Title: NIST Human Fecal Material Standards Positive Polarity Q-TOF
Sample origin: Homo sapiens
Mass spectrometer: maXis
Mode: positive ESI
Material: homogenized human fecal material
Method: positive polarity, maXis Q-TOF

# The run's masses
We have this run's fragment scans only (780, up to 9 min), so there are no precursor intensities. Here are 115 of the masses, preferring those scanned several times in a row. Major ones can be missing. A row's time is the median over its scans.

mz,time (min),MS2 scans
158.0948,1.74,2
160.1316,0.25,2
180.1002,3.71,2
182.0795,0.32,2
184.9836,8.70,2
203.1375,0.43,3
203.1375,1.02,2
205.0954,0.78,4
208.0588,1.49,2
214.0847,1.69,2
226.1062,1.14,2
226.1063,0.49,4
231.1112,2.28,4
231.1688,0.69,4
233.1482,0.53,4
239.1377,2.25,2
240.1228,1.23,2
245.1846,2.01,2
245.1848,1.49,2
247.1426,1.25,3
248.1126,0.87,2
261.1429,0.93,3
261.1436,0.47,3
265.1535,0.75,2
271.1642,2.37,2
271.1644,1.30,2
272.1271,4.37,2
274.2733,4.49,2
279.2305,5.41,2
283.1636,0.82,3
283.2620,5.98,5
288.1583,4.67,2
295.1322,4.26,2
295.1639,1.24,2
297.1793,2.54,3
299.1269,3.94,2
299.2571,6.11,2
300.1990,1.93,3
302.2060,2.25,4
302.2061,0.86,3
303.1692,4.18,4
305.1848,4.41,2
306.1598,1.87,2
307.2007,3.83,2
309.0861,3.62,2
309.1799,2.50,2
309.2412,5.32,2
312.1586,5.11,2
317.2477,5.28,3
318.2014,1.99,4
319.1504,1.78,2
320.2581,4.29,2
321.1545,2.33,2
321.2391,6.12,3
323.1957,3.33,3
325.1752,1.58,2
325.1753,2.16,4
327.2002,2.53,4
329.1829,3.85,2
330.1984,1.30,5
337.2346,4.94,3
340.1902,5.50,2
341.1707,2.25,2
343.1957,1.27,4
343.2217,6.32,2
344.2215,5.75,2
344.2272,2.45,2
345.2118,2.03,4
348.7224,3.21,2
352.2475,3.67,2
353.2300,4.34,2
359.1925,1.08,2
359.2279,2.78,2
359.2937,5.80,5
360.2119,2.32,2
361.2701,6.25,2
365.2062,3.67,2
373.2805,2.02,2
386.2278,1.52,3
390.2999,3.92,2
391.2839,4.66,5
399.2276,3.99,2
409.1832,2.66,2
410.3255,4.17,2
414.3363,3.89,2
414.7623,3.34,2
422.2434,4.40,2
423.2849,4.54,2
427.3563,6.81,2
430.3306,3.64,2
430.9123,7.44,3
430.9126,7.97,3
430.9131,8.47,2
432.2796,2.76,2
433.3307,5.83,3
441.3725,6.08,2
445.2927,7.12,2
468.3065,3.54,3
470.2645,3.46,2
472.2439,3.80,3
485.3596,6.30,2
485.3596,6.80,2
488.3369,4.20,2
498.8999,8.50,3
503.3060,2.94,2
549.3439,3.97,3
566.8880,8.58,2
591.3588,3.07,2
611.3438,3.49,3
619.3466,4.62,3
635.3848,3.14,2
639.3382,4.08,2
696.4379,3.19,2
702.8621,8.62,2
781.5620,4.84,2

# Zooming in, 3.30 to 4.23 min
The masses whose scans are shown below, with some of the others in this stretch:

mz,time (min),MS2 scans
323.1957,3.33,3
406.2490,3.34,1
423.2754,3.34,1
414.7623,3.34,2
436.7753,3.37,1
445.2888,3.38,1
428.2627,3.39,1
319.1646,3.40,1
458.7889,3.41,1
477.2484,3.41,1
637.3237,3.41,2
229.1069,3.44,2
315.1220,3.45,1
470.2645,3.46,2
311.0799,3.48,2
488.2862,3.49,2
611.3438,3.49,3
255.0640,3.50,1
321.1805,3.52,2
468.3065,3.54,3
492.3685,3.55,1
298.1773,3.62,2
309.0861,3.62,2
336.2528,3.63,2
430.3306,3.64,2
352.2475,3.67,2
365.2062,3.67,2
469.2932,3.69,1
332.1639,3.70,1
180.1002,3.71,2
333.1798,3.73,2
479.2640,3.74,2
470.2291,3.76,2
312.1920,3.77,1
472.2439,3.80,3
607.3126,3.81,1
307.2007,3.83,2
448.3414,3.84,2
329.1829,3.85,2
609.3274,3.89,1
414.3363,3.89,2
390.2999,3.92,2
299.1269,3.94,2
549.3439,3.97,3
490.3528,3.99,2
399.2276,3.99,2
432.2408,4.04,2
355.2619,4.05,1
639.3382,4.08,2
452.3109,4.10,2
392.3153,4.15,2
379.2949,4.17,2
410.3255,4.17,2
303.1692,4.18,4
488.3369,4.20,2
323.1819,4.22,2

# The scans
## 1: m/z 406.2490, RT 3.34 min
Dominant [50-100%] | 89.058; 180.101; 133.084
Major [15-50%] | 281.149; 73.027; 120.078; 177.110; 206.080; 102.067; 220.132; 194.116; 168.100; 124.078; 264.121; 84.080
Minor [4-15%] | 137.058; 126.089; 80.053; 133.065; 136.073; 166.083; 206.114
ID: By mass alone: 89.058 C4H9O2+, 84.080 C5H10N+, 73.027 C3H5O2+. Commonly read as 89.058 (polyethylene glycol unit), 84.080 (lysine or pipecolate immonium), though other structures fit.

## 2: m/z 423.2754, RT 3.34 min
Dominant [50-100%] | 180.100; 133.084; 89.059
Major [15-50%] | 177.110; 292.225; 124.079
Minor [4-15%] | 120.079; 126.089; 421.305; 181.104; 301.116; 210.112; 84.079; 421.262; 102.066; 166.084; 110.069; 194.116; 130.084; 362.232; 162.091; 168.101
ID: By mass alone: 168.101 C9H14NO2+, 120.079 C8H10N+, 89.059 C4H9O2+, 84.079 C5H10N+. Commonly read as 89.059 (polyethylene glycol unit), though other structures fit.

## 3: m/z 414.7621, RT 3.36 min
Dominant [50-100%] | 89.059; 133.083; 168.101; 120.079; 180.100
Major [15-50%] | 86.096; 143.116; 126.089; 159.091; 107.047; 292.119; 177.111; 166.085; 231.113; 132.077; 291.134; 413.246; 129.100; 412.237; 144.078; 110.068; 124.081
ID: By mass alone: 120.079 C8H10N+, 89.059 C4H9O2+, 86.096 C5H12N+. Commonly read as 120.079 (phenylalanine immonium), 89.059 (polyethylene glycol unit), 86.096 (leucine or isoleucine immonium), though other structures fit.

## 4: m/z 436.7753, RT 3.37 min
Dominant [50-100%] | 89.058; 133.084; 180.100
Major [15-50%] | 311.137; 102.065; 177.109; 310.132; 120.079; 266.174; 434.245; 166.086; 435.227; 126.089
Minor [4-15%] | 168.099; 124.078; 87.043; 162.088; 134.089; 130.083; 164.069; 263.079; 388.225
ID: By mass alone: 89.058 C4H9O2+, 87.043 C4H7O2+. Commonly read as 89.058 (polyethylene glycol unit), though other structures fit.

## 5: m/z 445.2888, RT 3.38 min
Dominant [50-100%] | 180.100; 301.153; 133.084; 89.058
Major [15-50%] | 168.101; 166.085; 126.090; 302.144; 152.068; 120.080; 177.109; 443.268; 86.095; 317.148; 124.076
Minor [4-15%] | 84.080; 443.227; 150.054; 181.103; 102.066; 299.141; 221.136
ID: By mass alone: 120.080 C8H10N+, 89.058 C4H9O2+, 86.095 C5H12N+, 84.080 C5H10N+. Commonly read as 120.080 (phenylalanine immonium), 89.058 (polyethylene glycol unit), 86.095 (leucine or isoleucine immonium), though other structures fit.

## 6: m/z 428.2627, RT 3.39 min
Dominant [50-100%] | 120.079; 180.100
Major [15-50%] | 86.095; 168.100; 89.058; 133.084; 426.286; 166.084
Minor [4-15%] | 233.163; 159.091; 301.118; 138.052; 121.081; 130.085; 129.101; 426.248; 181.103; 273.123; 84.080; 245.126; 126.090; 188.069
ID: By mass alone: 89.058 C4H9O2+, 86.095 C5H12N+, 84.080 C5H10N+. Commonly read as 89.058 (polyethylene glycol unit), 86.095 (leucine or isoleucine immonium), though other structures fit.

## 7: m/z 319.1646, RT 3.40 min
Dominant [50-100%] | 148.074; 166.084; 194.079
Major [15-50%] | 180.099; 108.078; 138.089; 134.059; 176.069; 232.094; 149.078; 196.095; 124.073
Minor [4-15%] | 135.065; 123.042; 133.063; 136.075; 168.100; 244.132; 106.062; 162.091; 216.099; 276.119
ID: Ion formula probably C17H23N2O4+.
Annotated peaks: m/z 276.119 C15H18NO4+; m/z 244.132 C15H18NO2+; m/z 232.094 C13H14NO3+; m/z 216.099 C13H14NO2+; m/z 196.095 C10H14NO3+; m/z 194.079 C10H12NO3+; m/z 180.099 C10H14NO2+; m/z 176.069 C10H10NO2+; m/z 168.100 C9H14NO2+; m/z 166.084 C9H12NO2+; m/z 162.091 C10H12NO+; m/z 148.074 C9H10NO+; m/z 138.089 C8H12NO+; m/z 136.075 C8H10NO+; m/z 135.065 C5H11O4+; m/z 134.059 C8H8NO+; m/z 133.063 C9H9O+; m/z 124.073 C7H10NO+; m/z 123.042 C7H7O2+; m/z 108.078 C7H10N+

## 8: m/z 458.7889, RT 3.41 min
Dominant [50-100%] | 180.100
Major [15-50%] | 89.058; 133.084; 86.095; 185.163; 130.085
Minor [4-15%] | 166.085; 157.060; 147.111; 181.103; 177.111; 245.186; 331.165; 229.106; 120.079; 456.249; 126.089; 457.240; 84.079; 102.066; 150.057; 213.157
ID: By mass alone: 120.079 C8H10N+, 89.058 C4H9O2+, 86.095 C5H12N+, 84.079 C5H10N+. Commonly read as 89.058 (polyethylene glycol unit), 86.095 (leucine or isoleucine immonium), though other structures fit.

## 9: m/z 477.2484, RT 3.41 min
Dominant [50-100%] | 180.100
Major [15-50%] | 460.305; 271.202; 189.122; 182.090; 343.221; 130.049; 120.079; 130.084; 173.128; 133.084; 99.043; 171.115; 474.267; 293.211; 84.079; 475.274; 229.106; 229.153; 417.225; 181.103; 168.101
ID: Precursor loses C2H4O2 to 417.225. By mass alone: 171.115 C13H15+, 130.049 C5H8NO3+, 120.079 C8H10N+, 84.079 C5H10N+. Commonly read as 120.079 (phenylalanine immonium), 84.079 (lysine or pipecolate immonium), though other structures fit.

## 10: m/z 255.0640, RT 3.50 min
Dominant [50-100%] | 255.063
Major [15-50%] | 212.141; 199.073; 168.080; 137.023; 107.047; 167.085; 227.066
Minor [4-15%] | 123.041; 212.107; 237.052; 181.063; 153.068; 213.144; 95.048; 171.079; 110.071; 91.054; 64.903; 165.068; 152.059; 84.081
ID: Precursor loses H2O to 237.052, CO to 227.066, C2H2O3 to 181.063. By mass alone: 91.054 C7H7+, 84.081 C5H10N+. Commonly read as 91.054 (benzyl or tropylium), 84.081 (lysine or pipecolate immonium), though other structures fit.

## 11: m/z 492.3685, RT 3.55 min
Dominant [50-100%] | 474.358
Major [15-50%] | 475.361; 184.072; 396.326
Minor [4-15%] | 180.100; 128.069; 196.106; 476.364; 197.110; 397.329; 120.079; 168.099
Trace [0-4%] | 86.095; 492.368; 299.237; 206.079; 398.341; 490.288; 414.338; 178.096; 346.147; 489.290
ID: C29H50NO5+; most likely C29H49NO5 as [M+H]+. No structure assigned.

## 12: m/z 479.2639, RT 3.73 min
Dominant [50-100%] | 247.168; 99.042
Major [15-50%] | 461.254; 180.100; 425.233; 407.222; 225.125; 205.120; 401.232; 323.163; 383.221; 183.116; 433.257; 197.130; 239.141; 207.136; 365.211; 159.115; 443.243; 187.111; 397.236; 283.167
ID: C26H39O8+; most likely C26H38O8 as [M+H]+. No structure assigned.
Annotated peaks: m/z 433.257 C25H37O6+; m/z 397.236 C25H33O4+; m/z 365.211 C17H33O8+; m/z 283.167 C19H23O2+; m/z 247.168 C16H23O2+; m/z 239.141 C17H19O+; m/z 225.125 C16H17O+; m/z 207.136 C13H19O2+; m/z 205.120 C13H17O2+; m/z 197.130 C15H17+; m/z 187.111 C13H15O+; m/z 183.116 C14H15+; m/z 159.115 C12H15+; m/z 99.042 C5H7O2+
Chance of each structure for C26H38O8 [M+H]+: C=C1CC2C(C)(CCC(=O)O)C(C(C)(C)O)CCC2(C)C2C(=O)OC(C)(C(=O)OC)C(=O)C12C: 19%; C=C1CC2C(C)(CCC(=O)O)C(C(C)(C)O)CCC2(C)C2(C(=O)OC)C(=O)C(C)(O)C(=O)C12C: 4%; none of these: 77%

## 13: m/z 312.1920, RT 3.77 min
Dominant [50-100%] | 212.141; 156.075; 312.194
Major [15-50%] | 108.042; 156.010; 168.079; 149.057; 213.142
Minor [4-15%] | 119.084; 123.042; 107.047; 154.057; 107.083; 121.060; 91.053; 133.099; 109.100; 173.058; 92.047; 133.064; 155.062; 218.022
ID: By mass alone: 119.084 C9H11+, 91.053 C7H7+.

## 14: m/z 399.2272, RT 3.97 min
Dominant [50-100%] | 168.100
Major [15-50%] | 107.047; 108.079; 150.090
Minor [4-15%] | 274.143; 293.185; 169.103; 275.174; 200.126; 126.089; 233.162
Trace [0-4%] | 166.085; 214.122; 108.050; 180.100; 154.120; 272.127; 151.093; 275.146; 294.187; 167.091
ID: C23H31N2O4+; most likely C23H30N2O4 as [M+H]+. No structure assigned.
Annotated peaks: m/z 274.143 C16H20NO3+; m/z 233.162 C14H21N2O+; m/z 200.126 C10H18NO3+; m/z 168.100 C9H14NO2+; m/z 150.090 C9H12NO+; m/z 126.089 C7H12NO+; m/z 108.079 C7H10N+; m/z 107.047 C7H7O+

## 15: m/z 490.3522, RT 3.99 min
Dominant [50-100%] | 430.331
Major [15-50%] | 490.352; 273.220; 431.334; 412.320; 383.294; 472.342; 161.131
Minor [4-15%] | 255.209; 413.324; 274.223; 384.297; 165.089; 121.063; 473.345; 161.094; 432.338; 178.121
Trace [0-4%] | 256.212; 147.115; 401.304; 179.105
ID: The ion is C29H48NO5+.

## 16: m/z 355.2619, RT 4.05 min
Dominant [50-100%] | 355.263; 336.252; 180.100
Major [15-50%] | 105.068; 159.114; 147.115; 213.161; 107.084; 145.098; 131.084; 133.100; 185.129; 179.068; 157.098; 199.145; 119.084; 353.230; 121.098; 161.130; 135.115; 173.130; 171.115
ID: By mass alone: 171.115 C13H15+, 135.115 C10H15+, 133.100 C10H13+, 131.084 C10H11+.

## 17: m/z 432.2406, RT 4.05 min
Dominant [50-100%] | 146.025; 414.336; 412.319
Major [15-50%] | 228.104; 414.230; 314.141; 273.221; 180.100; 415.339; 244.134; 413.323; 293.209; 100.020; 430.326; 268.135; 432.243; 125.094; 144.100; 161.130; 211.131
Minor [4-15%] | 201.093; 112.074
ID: By mass alone: 161.130 C12H17+.

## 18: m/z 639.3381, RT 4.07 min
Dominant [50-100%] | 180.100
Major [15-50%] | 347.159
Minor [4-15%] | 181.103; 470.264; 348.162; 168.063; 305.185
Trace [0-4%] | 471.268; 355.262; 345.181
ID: C34H47N4O8+; most likely C34H46N4O8 as [M+H]+. No structure assigned. Likely class: Tetrapyrroles and derivatives.
Annotated peaks: m/z 470.264 C31H36NO3+; m/z 180.100 C10H14NO2+; m/z 168.063 C8H10NO3+

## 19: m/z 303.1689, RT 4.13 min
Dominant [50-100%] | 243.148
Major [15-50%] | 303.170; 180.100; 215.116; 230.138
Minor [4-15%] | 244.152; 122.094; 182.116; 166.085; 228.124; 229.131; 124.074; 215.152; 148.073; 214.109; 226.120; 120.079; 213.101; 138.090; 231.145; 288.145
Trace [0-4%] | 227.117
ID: Tentatively CCC1=C(C)C(=O)NC1=Cc1[nH]c(C)c(CCC(=O)O)c1C or a related isomer (C17H22N2O3, [M+H]+). Likely class: Tetrapyrroles and derivatives.
Annotated peaks: m/z 303.170 C17H23N2O3+ (precursor); m/z 243.148 C15H19N2O+; m/z 231.145 C14H19N2O+; m/z 229.131 C14H17N2O+; m/z 226.120 C15H16NO+; m/z 215.152 C14H19N2+; m/z 215.116 C13H15N2O+; m/z 213.101 C13H13N2O+; m/z 182.116 C10H16NO2+; m/z 180.100 C10H14NO2+; m/z 166.085 C9H12NO2+; m/z 148.073 C9H10NO+; m/z 138.090 C8H12NO+; m/z 124.074 C7H10NO+; m/z 122.094 C8H12N+; m/z 120.079 C8H10N+
Chance of each structure for C17H22N2O3 [M+H]+: CCC1=C(C)C(=O)NC1=Cc1[nH]c(C)c(CCC(=O)O)c1C: 20%; CCC1=C(CC)C(=Cc2[nH]cc(CCC(=O)O)c2C)NC1=O: 4%; CCC1=C(C)C(=O)NC1=Cc1cc(C)c(CCCC(=O)O)[nH]1: 3%; none of these: 73%

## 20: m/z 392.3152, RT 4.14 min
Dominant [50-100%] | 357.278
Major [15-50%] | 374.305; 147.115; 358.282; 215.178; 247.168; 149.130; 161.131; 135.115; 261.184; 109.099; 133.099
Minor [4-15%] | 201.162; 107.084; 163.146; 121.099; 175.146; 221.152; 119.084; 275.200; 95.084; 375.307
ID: The ion is C24H42NO3+. Likely class: Steroids and steroid derivatives.
Annotated peaks: m/z 275.200 C18H27O2+; m/z 261.184 C17H25O2+; m/z 247.168 C16H23O2+; m/z 221.152 C14H21O2+; m/z 215.178 C16H23+; m/z 201.162 C15H21+; m/z 175.146 C13H19+; m/z 163.146 C12H19+; m/z 161.131 C12H17+; m/z 149.130 C11H17+; m/z 147.115 C11H15+; m/z 135.115 C10H15+; m/z 133.099 C10H13+; m/z 121.099 C9H13+; m/z 119.084 C9H11+; m/z 109.099 C8H13+; m/z 107.084 C8H11+; m/z 95.084 C7H11+

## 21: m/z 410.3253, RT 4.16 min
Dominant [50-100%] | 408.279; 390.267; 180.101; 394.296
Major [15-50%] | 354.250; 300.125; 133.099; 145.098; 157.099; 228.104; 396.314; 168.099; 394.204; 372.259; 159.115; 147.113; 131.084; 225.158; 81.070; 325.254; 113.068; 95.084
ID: Ion formula probably C24H44NO4+. This scan alone may not settle the call.

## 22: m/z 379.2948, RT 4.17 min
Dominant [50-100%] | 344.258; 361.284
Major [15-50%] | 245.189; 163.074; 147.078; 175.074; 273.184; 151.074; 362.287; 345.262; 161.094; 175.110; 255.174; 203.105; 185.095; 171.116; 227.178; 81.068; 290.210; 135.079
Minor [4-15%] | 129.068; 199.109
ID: C22H39N2O3+; most likely C22H38N2O3 as [M+H]+. No structure assigned.
Annotated peaks: m/z 361.284 C22H37N2O2+; m/z 290.210 C18H28NO2+; m/z 245.189 C17H25O+; m/z 203.105 C13H15O2+; m/z 199.109 C14H15O+; m/z 185.095 C13H13O+; m/z 175.110 C12H15O+; m/z 175.074 C11H11O2+; m/z 171.116 C13H15+; m/z 163.074 C10H11O2+; m/z 161.094 C11H13O+; m/z 151.074 C9H11O2+; m/z 147.078 C10H11O+; m/z 135.079 C9H11O+; m/z 129.068 C10H9+; m/z 81.068 C6H9+

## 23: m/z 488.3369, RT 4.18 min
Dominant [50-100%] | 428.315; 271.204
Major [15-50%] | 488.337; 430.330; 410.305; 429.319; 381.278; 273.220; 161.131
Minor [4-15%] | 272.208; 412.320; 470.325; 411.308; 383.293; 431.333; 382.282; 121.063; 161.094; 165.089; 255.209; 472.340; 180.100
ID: C29H46NO5+; most likely C29H45NO5 as [M+H]+. No structure assigned.

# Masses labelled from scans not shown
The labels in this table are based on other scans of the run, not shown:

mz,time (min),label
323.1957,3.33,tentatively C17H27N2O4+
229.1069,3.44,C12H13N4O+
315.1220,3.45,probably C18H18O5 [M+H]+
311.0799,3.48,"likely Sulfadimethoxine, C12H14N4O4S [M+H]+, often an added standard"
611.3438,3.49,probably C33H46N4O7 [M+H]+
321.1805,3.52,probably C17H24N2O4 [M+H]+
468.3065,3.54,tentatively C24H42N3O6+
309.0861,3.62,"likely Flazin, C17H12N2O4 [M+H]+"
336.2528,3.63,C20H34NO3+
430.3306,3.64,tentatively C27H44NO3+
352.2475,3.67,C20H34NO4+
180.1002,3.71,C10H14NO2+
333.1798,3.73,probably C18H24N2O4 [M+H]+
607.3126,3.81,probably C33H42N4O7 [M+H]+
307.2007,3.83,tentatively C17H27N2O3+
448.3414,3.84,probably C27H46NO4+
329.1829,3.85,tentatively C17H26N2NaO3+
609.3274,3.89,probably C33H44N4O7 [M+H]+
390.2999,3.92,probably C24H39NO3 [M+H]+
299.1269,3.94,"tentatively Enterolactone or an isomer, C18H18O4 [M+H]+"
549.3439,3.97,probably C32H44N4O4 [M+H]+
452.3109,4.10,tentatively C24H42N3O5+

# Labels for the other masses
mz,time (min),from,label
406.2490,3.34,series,"likely an ethoxylated polymer, one of a series 44.026 Da apart in neutral mass"
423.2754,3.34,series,"likely an ethoxylated polymer, one of a series 44.026 Da apart in neutral mass"
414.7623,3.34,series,"likely an ethoxylated polymer, one of a series 44.026 Da apart in neutral mass"
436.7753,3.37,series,"likely an ethoxylated polymer, one of a series 44.026 Da apart in neutral mass"
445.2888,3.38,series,"likely an ethoxylated polymer, one of a series 44.026 Da apart in neutral mass"
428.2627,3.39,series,"likely an ethoxylated polymer, one of a series 44.026 Da apart in neutral mass"
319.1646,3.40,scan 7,tentatively C17H23N2O4+
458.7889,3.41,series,"likely an ethoxylated polymer, one of a series 44.026 Da apart in neutral mass"
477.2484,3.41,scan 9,unknown
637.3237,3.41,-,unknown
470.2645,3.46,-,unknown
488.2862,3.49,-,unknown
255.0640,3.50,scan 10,unknown
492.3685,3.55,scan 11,probably C29H49NO5 [M+H]+
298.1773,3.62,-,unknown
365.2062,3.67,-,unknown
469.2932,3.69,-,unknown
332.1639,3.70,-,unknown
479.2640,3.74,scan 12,probably C26H38O8 [M+H]+
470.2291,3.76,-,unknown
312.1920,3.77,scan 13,unknown
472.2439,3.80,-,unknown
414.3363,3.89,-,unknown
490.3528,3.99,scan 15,probably C29H48NO5+
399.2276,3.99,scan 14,probably C23H30N2O4 [M+H]+
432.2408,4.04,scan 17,unknown
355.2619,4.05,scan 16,unknown
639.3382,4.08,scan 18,probably C34H46N4O8 [M+H]+
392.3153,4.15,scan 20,C24H42NO3+
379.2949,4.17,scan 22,probably C22H38N2O3 [M+H]+
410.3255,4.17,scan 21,tentatively C24H44NO4+
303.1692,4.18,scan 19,"tentatively CCC1=C(C)C(=O)NC1=Cc1[nH]c(C)c(CCC(=O)O)c1C or an isomer, C17H22N2O3 [M+H]+"
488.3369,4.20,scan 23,probably C29H45NO5 [M+H]+
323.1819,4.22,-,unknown